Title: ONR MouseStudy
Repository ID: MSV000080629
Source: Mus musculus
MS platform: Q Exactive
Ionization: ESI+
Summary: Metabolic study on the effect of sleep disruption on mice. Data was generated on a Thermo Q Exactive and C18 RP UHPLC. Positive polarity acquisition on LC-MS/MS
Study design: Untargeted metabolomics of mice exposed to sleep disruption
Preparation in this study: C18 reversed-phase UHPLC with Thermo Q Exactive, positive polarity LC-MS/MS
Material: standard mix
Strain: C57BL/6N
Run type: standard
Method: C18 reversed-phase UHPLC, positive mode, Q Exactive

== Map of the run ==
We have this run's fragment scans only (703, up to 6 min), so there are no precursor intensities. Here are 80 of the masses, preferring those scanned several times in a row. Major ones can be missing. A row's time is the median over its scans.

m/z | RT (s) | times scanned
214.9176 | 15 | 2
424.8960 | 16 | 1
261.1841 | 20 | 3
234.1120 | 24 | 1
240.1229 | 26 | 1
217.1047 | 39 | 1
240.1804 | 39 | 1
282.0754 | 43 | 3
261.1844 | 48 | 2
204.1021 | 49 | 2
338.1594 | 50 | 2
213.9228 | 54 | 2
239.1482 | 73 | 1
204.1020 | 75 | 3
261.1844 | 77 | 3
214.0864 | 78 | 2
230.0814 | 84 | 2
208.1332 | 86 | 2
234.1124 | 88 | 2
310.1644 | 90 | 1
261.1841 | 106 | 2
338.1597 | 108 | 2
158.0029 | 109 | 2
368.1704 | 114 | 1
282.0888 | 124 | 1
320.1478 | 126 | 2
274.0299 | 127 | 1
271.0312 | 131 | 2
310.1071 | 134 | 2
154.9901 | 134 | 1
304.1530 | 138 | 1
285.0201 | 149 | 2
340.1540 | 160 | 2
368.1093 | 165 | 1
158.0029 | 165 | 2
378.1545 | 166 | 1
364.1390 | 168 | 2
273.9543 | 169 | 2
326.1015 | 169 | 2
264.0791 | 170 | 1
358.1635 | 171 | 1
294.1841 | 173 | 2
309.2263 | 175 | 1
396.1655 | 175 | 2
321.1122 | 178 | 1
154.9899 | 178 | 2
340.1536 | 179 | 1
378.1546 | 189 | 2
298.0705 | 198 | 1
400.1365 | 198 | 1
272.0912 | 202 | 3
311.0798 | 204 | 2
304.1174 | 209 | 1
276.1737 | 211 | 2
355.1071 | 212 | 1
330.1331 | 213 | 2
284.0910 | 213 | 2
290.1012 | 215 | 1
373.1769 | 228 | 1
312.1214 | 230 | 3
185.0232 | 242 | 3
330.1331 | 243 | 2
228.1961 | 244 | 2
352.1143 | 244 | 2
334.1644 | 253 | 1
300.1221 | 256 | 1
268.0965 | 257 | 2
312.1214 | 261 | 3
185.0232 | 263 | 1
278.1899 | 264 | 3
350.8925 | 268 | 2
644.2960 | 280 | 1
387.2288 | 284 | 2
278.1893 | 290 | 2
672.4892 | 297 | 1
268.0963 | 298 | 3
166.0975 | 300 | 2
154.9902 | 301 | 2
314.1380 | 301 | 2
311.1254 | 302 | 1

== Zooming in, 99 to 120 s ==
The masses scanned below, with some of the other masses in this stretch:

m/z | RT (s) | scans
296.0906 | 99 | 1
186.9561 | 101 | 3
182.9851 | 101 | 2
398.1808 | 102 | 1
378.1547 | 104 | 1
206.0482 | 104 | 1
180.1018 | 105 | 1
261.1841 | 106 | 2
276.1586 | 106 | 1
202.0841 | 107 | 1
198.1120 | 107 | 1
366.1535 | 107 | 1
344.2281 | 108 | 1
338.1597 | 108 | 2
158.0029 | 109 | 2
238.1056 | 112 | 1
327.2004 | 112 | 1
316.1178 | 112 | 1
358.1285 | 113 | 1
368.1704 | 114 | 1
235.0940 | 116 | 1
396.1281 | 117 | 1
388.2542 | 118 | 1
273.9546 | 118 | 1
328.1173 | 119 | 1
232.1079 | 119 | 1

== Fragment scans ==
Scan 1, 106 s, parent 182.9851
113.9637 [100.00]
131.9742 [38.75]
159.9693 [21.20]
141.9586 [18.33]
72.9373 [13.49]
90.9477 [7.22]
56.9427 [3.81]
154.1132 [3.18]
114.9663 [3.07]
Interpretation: Reads as inorganic or metal-containing ion. Estimated probability 0.80.

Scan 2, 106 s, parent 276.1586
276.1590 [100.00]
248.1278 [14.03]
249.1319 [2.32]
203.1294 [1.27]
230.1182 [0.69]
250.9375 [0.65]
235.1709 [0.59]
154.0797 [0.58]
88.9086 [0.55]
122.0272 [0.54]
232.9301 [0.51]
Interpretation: Tentative composition C16H22NO3+. Estimated probability 0.67.
Peak formulas, by exact mass: 276.1590 precursor; 248.1278 C14H18NO3+ (loss of C2H4); 230.1182 C14H16NO2+ (loss of C2H6O)

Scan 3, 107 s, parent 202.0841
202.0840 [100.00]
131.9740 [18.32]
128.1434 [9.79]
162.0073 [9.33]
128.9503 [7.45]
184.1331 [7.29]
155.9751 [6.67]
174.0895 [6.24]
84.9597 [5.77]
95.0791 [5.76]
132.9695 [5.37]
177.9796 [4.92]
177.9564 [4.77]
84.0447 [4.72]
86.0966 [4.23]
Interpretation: Ion formula C10H13NNaO2+; adduct and structure open. Another ion of the same compound would help confirm this.

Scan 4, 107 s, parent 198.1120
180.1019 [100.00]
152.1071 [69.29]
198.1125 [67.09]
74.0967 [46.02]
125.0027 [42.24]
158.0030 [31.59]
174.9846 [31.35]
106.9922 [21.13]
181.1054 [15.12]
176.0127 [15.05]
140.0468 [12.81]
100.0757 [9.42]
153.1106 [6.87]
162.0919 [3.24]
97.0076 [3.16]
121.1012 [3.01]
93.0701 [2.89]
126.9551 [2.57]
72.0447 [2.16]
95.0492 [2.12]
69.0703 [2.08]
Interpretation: Likely formula C10H15NO3 ([M+H]+, ion C10H16NO3+). Estimated probability 0.83.
Peak formulas, by exact mass: 198.1125 precursor; 180.1019 C10H14NO2+ (loss of H2O); 152.1071 C9H14NO+ (loss of CH2O2); 140.0468 C7H8O3+•; 100.0757 C5H10NO+ (loss of C5H6O2); 74.0967 C4H12N+ (loss of C6H4O3)

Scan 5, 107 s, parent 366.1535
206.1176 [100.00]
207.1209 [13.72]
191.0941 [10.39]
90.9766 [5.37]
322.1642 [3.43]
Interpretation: Tentative composition C18H24NO7+. Estimated probability 0.59.
Peak formulas, by exact mass: 206.1176 C12H16NO2+ (loss of C6H8O5); 191.0941 C11H13NO2+•

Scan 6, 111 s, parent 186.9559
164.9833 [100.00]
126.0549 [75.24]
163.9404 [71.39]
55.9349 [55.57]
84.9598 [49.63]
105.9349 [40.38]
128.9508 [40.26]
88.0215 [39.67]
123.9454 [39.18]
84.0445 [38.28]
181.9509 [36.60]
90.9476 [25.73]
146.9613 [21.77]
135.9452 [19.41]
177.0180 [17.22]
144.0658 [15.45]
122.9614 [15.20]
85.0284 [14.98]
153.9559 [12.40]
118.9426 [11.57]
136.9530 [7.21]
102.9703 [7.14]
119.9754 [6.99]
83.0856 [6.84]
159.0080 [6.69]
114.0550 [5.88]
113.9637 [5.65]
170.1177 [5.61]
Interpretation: Reads as inorganic or metal-containing ion. Estimated probability 0.80.

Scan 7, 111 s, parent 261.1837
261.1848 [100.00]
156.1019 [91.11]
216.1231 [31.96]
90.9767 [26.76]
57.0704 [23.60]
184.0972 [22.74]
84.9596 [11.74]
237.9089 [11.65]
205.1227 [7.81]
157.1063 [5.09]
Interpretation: Small ions: 57.0704 C4H9+.

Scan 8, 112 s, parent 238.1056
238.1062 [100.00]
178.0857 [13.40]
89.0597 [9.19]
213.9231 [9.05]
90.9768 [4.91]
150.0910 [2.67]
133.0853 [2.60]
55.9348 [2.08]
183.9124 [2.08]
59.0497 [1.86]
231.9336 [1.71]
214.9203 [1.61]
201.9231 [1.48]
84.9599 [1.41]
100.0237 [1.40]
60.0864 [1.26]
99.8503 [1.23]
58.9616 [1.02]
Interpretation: Likely formula C10H17NO4 ([M+Na]+, ion C10H17NNaO4+). Another ion of the same compound would help confirm this. Estimated probability 0.80.
Peak formulas, by exact mass: 238.1062 precursor; 178.0857 C10H12NO2+; 150.0910 C9H12NO+; 133.0853 C6H13O3+ (loss of C4H4NNaO); 89.0597 C4H9O2+ (loss of C6H8NNaO2); 59.0497 C3H7O+ (loss of C7H10NNaO3)

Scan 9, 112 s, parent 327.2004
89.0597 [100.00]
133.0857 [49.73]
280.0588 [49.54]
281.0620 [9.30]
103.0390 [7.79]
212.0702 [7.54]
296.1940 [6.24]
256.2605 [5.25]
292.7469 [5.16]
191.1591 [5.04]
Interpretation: Likely heptaethylene glycol, OCCOCCOCCOCCOCCOCCOCCO (C14H30O8, [M+H]+). Estimated probability 0.90. Likely class: Organooxygen compounds.
Peak formulas, by exact mass: 133.0857 C6H13O3+ (piece *CCOCCOCCO); 103.0390 C4H7O3+; 89.0597 C4H9O2+ (piece *CCOCCO)
Structure candidates for C14H30O8 [M+H]+, most likely first: 0.90 heptaethylene glycol, OCCOCCOCCOCCOCCOCCOCCO; 0.10 not listed

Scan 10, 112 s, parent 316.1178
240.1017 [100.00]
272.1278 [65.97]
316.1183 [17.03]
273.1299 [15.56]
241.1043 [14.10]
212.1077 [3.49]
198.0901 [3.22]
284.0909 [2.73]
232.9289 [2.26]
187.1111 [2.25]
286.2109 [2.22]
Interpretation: Tentative composition C17H18NO5+. Estimated probability 0.52.
Peak formulas, by exact mass: 316.1183 precursor; 272.1278 C16H18NO3+ (loss of CO2); 240.1017 C15H14NO2+ (loss of C2H4O3)

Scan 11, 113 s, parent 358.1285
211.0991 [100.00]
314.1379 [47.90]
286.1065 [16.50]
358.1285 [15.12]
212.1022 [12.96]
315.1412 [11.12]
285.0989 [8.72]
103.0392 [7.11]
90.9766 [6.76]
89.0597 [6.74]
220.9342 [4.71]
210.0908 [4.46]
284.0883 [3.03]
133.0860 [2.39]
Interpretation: Tentative composition C19H20NO6+. Another ion of the same compound would help confirm this. Estimated probability 0.67.
Peak formulas, by exact mass: 358.1285 precursor; 314.1379 C18H20NO4+ (loss of CO2); 286.1065 C16H16NO4+ (loss of C3H4O2); 211.0991 C14H13NO+•; 210.0908 C14H12NO+ (loss of C5H8O5); 103.0392 C4H7O3+; 89.0597 C4H9O2+

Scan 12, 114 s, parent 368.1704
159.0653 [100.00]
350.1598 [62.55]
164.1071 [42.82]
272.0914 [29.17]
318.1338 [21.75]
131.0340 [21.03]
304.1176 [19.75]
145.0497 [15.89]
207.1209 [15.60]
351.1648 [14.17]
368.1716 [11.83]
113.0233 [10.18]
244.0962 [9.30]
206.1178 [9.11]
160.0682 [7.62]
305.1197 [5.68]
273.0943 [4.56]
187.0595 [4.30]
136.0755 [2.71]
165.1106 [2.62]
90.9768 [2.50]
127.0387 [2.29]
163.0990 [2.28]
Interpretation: Likely formula C18H25NO7 ([M+H]+, ion C18H26NO7+). Estimated probability 0.85.
Peak formulas, by exact mass: 368.1716 precursor; 350.1598 C18H24NO6+ (loss of H2O); 318.1338 C17H20NO5+; 304.1176 C16H18NO5+; 272.0914 C15H14NO4+; 206.1178 C12H16NO2+ (loss of C6H10O5); 187.0595 C8H11O5+ (loss of C10H15NO2); 164.1071 C10H14NO+; 159.0653 C7H11O4+; 145.0497 C6H9O4+; 131.0340 C5H7O4+; 113.0233 C5H5O3+

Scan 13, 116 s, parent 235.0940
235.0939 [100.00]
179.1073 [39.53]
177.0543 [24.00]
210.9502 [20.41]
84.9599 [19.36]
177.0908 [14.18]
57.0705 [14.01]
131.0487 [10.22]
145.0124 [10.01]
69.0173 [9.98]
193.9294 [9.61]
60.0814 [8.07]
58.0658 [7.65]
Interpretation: Tentative composition C11H16NaO4+. Another ion of the same compound would help confirm this.

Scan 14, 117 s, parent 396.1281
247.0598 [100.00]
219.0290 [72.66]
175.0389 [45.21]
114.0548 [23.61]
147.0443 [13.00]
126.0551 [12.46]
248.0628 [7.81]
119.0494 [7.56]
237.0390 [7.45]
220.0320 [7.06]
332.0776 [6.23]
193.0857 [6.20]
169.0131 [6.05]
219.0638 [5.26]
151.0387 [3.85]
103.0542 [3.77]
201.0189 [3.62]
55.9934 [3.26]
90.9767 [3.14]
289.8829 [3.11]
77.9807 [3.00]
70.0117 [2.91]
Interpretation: Candidate ion formulas, none certain: C18H22NO9+ 0.82. Assuming C18H22NO9+: peaks explained: 332.0776 C16H14NO7+, 247.0598 C13H11O5+, 237.0390 C11H9O6+, 219.0290 C11H7O5+, 193.0857 C11H13O3+, 175.0389 C10H7O3+, 169.0131 C7H5O5+, 147.0443 C9H7O2+, 119.0494 C8H7O+.

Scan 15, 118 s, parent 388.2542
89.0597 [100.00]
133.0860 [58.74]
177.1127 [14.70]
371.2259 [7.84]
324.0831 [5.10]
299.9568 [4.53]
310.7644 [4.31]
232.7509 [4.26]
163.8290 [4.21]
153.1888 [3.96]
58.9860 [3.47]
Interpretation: Likely Octaethylene glycol, OCCOCCOCCOCCOCCOCCOCCOCCO (C16H34O9, [M+NH4]+). Estimated probability 0.89.
Peak formulas, by exact mass: 371.2259 C16H35O9+ (loss of NH3); 177.1127 C8H17O4+ (piece *CCOCCOCCOCCO); 133.0860 C6H13O3+ (piece *CCOCCOCCO); 89.0597 C4H9O2+ (piece *CCOCCO)
Structure candidates for C16H34O9 [M+NH4]+, most likely first: 0.89 Octaethylene glycol, OCCOCCOCCOCCOCCOCCOCCOCCO; 0.11 not listed

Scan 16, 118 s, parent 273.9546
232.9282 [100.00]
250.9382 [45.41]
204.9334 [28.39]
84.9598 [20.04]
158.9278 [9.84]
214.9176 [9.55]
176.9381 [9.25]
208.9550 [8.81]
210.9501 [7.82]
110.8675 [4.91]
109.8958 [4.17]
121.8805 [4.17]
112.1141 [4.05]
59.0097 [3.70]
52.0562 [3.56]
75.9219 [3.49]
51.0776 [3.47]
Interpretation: Reads as inorganic or metal-containing ion. Estimated probability 0.80.

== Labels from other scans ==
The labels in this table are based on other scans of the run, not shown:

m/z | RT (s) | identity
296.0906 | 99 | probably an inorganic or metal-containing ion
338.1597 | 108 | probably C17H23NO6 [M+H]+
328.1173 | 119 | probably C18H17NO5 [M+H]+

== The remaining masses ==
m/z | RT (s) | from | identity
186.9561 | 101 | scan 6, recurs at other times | probably an inorganic or metal-containing ion (perhaps background, or a peak's tail)
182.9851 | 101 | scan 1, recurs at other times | probably an inorganic or metal-containing ion (perhaps background, or a peak's tail)
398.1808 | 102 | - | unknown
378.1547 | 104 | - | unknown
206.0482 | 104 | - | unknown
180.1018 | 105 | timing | probably [M+H-H2O]+ of the molecule that gives 198.1120 (C10H15NO3)
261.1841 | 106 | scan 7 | unknown
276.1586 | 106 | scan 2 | tentatively C16H22NO3+
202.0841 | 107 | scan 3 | probably C10H13NNaO2+
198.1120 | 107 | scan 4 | probably C10H15NO3 [M+H]+
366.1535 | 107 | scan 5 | tentatively C18H24NO7+
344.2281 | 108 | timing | probably [M+NH4]+ of the molecule that gives 327.2004 (likely heptaethylene glycol), usually a lab contaminant
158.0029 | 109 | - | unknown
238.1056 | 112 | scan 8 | probably C10H17NO4 [M+Na]+
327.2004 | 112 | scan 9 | likely heptaethylene glycol, C14H30O8 [M+H]+, usually a lab contaminant
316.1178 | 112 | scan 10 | tentatively C17H18NO5+
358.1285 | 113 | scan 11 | tentatively C19H20NO6+
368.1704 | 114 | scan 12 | probably C18H25NO7 [M+H]+
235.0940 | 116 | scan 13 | tentatively C11H16NaO4+
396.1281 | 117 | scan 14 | unknown
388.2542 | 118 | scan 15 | likely Octaethylene glycol, C16H34O9 [M+NH4]+, usually a lab contaminant
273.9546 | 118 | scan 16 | probably an inorganic or metal-containing ion
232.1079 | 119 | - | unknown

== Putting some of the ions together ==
- At 107 s, 2 masses probably come from one molecule, C10H15NO3: 198.1120 [M+H]+ and 180.1018 [M+H-H2O]+.
- At 112 s, 2 masses probably come from one molecule, likely heptaethylene glycol (C14H30O8), usually a lab contaminant: 327.2004 [M+H]+ and 344.2281 [M+NH4]+.